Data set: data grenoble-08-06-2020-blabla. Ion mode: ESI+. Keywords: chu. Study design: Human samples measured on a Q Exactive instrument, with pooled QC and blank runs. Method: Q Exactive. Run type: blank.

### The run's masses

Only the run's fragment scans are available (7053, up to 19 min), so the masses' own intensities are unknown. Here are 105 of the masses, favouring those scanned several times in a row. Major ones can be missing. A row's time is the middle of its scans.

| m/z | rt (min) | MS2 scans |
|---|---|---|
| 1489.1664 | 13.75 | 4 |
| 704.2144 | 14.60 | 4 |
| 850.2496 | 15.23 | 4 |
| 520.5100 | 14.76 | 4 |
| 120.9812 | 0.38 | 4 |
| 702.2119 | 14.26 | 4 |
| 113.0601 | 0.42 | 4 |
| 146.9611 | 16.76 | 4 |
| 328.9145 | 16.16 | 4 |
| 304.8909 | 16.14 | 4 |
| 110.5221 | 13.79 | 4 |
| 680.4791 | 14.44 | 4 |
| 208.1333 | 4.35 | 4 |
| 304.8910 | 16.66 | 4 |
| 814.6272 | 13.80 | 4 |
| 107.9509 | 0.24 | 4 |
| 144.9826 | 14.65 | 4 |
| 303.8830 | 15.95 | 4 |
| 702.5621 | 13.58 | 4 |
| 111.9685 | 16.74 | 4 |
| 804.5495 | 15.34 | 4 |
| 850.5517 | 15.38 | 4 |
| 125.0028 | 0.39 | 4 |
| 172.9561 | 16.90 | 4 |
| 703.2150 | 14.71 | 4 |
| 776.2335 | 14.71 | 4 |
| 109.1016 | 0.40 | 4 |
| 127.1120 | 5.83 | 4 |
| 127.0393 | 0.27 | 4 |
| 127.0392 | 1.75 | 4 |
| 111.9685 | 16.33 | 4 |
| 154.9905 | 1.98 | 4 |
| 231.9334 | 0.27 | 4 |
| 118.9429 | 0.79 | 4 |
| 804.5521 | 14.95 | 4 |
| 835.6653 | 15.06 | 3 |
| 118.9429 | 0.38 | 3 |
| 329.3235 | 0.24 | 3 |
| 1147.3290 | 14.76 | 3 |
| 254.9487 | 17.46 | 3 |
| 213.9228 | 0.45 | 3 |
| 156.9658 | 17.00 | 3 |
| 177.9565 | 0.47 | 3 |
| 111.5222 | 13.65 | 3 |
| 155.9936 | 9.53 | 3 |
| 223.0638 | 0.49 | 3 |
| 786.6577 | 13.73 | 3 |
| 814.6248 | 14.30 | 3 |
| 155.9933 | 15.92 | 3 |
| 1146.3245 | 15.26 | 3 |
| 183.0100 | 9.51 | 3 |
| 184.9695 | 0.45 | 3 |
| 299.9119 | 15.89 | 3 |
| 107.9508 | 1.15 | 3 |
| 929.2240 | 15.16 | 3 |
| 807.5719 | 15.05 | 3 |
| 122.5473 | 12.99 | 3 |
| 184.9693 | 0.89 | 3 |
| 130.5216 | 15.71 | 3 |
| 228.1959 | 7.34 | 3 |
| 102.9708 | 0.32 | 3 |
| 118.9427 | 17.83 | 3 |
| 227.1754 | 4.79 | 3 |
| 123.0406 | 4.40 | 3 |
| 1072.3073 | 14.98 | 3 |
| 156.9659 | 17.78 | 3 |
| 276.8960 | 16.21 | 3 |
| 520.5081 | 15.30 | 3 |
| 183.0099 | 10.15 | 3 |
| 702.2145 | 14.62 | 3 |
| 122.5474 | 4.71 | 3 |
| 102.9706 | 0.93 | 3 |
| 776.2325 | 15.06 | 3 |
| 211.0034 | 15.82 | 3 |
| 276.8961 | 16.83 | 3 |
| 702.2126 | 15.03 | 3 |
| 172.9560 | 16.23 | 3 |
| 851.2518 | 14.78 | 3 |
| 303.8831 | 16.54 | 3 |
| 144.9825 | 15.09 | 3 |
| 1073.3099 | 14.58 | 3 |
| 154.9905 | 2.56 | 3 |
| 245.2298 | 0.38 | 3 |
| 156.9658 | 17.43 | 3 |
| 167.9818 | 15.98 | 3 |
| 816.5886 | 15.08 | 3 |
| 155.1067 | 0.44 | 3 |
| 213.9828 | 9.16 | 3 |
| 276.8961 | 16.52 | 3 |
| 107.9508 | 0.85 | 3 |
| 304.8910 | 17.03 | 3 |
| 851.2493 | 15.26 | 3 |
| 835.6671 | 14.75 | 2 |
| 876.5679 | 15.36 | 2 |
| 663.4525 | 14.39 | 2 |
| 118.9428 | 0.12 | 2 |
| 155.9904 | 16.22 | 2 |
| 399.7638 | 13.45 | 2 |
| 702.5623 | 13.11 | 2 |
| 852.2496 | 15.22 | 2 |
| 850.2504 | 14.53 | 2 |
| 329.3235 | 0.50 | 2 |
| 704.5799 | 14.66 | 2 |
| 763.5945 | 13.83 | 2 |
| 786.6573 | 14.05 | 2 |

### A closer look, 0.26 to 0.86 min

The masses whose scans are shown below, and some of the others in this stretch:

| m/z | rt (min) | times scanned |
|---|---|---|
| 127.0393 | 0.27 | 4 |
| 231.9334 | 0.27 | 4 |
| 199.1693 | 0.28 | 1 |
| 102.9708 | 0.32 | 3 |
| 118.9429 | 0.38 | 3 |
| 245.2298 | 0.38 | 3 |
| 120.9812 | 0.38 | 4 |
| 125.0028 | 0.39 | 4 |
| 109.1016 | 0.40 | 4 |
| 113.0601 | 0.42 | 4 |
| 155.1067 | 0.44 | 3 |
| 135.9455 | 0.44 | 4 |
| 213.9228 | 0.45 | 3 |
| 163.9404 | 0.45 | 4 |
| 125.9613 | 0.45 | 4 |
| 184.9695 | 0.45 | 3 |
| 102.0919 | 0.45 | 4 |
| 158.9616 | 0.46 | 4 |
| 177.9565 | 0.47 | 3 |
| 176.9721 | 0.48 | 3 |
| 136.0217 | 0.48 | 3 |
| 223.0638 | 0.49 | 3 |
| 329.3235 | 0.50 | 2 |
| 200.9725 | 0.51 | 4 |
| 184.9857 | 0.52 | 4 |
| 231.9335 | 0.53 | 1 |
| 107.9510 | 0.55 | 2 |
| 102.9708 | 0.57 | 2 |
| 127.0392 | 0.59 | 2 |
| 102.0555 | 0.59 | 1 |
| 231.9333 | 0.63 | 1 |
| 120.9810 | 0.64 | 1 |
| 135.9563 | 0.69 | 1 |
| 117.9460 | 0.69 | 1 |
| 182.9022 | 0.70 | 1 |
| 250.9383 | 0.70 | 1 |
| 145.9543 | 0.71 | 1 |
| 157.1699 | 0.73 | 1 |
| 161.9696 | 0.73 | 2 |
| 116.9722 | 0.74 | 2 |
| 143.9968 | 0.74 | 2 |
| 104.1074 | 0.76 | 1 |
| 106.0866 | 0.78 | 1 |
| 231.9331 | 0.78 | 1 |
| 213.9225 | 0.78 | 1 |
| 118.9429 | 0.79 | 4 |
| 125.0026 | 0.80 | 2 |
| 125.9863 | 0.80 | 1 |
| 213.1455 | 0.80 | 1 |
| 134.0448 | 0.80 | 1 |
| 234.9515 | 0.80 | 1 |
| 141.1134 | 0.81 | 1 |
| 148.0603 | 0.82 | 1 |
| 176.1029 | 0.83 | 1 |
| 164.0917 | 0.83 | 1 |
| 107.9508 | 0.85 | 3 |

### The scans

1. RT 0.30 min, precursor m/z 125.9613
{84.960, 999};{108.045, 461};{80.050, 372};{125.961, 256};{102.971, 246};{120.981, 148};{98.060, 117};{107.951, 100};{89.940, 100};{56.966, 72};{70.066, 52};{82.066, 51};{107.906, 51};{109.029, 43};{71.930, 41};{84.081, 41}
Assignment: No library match. No confident formula. Losses from the precursor: H2O to 107.951.

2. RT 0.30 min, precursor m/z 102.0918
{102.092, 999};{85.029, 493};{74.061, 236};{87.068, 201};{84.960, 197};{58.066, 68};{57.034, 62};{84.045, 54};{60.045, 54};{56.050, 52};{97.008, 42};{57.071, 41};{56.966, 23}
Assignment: Ion formula probably C5H12NO+.

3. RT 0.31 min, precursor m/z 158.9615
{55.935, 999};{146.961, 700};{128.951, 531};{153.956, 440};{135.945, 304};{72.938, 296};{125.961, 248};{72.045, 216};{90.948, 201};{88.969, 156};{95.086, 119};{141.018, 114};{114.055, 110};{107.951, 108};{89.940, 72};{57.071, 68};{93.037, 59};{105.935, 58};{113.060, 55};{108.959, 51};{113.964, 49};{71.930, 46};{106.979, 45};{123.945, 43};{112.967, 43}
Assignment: Reads as salt cluster ion. Estimated probability 0.97.

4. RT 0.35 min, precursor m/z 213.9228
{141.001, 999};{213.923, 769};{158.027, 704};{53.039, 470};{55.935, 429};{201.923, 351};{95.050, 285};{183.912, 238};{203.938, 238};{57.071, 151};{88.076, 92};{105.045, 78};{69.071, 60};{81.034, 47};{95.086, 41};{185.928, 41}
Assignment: Reads as inorganic or metal-containing ion. Estimated probability 0.80.

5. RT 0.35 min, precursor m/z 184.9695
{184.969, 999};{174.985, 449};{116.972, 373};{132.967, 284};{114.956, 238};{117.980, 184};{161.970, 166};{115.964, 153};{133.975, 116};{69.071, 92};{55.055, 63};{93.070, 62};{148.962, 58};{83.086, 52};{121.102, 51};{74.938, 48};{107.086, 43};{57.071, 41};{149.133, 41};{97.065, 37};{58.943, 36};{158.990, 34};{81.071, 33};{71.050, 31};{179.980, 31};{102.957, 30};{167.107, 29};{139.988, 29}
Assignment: Reads as inorganic or metal-containing ion. Estimated probability 0.80.

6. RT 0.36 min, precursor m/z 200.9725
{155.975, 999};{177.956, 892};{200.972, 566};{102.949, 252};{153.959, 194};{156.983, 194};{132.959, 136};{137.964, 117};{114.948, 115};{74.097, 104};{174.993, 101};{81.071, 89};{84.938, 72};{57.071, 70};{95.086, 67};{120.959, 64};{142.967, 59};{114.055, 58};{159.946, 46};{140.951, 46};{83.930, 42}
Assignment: Reads as inorganic or metal-containing ion. Estimated probability 0.80.

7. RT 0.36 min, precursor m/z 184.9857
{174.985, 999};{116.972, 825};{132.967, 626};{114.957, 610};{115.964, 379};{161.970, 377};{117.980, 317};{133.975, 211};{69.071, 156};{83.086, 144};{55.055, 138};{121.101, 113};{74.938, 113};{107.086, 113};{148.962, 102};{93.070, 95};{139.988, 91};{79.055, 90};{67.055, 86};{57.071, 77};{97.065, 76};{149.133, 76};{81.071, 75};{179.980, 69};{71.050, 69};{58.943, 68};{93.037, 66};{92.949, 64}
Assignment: Reads as inorganic or metal-containing ion. Estimated probability 0.80.

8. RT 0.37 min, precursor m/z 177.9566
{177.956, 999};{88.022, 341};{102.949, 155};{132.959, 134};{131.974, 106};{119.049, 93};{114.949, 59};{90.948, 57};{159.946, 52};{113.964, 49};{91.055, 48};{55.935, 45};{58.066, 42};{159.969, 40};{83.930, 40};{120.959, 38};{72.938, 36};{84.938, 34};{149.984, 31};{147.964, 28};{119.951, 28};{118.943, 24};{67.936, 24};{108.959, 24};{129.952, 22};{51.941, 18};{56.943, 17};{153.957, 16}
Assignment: Reads as inorganic or metal-containing ion. Estimated probability 0.80.

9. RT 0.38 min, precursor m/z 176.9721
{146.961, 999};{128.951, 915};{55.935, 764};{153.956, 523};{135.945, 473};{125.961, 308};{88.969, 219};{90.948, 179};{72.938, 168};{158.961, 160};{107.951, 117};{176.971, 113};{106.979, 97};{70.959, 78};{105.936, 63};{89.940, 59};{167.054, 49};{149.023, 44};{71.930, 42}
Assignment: Reads as inorganic or metal-containing ion. Estimated probability 0.80.

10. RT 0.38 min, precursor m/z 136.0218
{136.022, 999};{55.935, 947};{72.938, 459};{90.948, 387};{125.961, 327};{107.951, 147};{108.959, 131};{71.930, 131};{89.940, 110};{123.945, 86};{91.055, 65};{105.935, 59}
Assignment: Reads as inorganic or metal-containing ion. Estimated probability 0.80.

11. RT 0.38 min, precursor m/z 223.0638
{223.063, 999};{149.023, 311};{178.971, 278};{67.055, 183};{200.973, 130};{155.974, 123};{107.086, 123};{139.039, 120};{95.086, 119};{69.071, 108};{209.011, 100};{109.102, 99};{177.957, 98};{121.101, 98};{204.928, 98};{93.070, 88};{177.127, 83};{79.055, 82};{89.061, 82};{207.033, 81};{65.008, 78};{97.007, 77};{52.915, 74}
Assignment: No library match. No confident formula.

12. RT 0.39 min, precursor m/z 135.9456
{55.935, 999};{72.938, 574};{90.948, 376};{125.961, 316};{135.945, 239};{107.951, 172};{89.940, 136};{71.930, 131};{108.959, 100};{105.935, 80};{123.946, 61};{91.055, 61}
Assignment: Reads as inorganic or metal-containing ion. Estimated probability 0.80.

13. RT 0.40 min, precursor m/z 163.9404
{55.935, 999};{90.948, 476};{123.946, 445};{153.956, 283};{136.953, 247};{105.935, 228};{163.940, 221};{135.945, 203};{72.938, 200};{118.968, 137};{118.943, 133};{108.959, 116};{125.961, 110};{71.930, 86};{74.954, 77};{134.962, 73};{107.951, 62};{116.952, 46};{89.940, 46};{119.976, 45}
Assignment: Reads as inorganic or metal-containing ion. Estimated probability 0.80.

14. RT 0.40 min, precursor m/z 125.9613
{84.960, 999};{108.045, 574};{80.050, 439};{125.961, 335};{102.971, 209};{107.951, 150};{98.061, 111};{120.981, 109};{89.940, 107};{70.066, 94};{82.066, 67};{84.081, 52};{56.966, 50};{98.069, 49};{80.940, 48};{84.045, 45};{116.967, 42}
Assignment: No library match. No confident formula. Losses from the precursor: H2O to 107.951, 2 H2O to 89.940.

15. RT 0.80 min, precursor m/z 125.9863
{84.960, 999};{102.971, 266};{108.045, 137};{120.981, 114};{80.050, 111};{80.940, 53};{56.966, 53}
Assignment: Likely calcium adduct ion: CaC3H4NO2+. Estimated probability 0.65.

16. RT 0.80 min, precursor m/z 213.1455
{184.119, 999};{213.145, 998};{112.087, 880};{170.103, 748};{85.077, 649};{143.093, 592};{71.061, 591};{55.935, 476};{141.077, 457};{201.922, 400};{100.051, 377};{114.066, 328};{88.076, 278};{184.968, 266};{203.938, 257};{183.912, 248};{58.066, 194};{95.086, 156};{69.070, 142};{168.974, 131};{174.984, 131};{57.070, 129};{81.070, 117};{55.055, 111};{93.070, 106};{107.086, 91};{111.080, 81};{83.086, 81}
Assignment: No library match. No confident formula.

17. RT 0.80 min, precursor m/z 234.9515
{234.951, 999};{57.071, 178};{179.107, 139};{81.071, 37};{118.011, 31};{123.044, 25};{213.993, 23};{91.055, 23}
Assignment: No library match. No confident formula.

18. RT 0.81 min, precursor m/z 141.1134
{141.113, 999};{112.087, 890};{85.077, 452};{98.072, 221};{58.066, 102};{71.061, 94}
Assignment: Putatively Methenamine (C6H12N4, [M+H]+): N12CN3CN(CN(C3)C1)C2.
Annotated peaks:
  141.113 = C6H13N4+ precursor
  112.087 = C5H10N3+ loss of CH3N
  98.072 = C4H8N3+ loss of C2H5N
  85.077 = C4H9N2+ loss of C2H4N2
  71.061 = C3H7N2+ loss of C3H6N2
  58.066 = C3H8N+ loss of C3H5N3

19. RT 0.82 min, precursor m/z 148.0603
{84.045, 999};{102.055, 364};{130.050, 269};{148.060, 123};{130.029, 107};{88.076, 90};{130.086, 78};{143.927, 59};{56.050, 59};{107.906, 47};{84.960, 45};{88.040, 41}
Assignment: Best structure, with high confidence: glutamic acid, NC(CCC(=O)O)C(=O)O (C5H9NO4, [M+H]+). Estimated probability 0.91.
Ranked candidates for C5H9NO4 [M+H]+:
  0.91 glutamic acid, NC(CCC(=O)O)C(=O)O
  0.09 none of these
Annotated peaks:
  148.060 = C5H10NO4+ precursor
  130.050 = C5H8NO3+ loss of H2O
  102.055 = C4H8NO2+ loss of CH2O2
  88.040 = C3H6NO2+ loss of C2H4O2
  84.045 = C4H6NO+ loss of CH2O2 + H2O
  56.050 = C3H6N+ loss of C2H4O4

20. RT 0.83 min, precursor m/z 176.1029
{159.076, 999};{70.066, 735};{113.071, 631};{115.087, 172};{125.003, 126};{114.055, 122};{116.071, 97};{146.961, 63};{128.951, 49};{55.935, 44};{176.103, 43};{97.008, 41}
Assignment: Citrulline, C6H13N3O3, [M+H]+, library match (level 2). SMILES NC(=O)NCCCC(N)C(=O)O.
Annotated peaks:
  176.103 = C6H14N3O3+ precursor
  159.076 = C6H11N2O3+ loss of NH3
  116.071 = C5H10NO2+ loss of CH4N2O
  115.087 = C5H11N2O+ loss of CH3NO2
  114.055 = C5H8NO2+ loss of CH6N2O
  113.071 = C5H9N2O+ loss of CH5NO2
  70.066 = C4H8N+

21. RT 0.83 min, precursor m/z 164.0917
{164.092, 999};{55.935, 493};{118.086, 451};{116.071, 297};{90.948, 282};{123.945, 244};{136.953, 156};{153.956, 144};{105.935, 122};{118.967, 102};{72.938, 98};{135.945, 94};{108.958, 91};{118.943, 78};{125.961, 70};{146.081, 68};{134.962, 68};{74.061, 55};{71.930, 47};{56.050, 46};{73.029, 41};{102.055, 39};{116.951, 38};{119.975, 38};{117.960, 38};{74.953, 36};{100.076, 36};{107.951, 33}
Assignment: Ion formula probably C6H14NO4+. The call may need more than this one scan.

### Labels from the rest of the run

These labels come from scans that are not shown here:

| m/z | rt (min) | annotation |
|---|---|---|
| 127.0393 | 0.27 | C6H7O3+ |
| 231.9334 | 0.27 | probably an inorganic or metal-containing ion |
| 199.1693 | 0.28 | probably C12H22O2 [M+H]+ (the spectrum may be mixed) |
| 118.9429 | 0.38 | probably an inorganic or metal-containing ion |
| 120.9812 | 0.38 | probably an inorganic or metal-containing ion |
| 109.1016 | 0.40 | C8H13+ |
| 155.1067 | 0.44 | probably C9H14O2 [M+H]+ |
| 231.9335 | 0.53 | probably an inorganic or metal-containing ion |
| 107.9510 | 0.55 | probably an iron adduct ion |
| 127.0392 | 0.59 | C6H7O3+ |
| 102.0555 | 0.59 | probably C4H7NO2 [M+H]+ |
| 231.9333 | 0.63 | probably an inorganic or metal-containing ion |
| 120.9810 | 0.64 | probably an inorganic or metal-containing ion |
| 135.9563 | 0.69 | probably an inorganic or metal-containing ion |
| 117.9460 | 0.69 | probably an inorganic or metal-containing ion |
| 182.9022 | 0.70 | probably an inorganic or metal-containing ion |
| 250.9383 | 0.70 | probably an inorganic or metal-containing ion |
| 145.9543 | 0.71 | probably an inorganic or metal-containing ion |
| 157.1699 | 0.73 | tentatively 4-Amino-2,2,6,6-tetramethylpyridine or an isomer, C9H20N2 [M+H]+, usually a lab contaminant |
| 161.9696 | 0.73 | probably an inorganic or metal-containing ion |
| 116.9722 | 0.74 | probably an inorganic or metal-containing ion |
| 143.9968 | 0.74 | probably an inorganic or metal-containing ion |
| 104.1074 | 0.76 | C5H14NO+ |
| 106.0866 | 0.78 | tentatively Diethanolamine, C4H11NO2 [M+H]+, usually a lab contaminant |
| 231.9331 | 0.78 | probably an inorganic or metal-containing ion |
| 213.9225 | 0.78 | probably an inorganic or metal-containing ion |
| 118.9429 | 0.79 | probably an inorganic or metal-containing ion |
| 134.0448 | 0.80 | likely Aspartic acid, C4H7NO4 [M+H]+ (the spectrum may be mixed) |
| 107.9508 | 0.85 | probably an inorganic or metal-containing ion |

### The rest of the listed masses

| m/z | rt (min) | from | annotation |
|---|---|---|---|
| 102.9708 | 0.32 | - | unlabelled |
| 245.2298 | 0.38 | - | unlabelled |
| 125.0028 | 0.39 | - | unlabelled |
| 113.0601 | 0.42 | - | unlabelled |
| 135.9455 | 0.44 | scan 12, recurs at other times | probably an inorganic or metal-containing ion (perhaps background, or a peak's tail) |
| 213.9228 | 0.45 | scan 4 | probably an inorganic or metal-containing ion |
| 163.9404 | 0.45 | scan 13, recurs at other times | probably an inorganic or metal-containing ion (perhaps background, or a peak's tail) |
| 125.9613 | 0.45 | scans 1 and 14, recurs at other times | unlabelled (perhaps background, or a peak's tail) |
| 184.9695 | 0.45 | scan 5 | probably an inorganic or metal-containing ion |
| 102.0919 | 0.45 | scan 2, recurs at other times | tentatively C5H12NO+ (perhaps background, or a peak's tail) |
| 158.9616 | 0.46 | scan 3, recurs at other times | probably a salt cluster ion (perhaps background, or a peak's tail) |
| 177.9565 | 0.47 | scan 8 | probably an inorganic or metal-containing ion |
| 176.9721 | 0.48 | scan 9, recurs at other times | probably an inorganic or metal-containing ion (perhaps background, or a peak's tail) |
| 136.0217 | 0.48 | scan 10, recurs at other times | probably an inorganic or metal-containing ion (perhaps background, or a peak's tail) |
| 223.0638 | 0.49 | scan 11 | unlabelled |
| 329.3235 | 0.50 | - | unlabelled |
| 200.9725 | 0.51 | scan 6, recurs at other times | probably an inorganic or metal-containing ion (perhaps background, or a peak's tail) |
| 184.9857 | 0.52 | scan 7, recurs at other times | probably an inorganic or metal-containing ion (perhaps background, or a peak's tail) |
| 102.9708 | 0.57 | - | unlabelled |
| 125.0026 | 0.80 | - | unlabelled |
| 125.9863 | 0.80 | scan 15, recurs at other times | probably a calcium adduct ion (perhaps background, or a peak's tail) |
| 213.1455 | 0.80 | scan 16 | unlabelled |
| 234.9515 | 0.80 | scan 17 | unlabelled |
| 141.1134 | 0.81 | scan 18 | putatively Methenamine, C6H12N4 [M+H]+, usually a lab contaminant |
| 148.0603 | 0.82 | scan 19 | glutamic acid, C5H9NO4 [M+H]+ |
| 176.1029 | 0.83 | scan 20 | putatively Citrulline, C6H13N3O3 [M+H]+ |
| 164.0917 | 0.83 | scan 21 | tentatively C6H14NO4+ |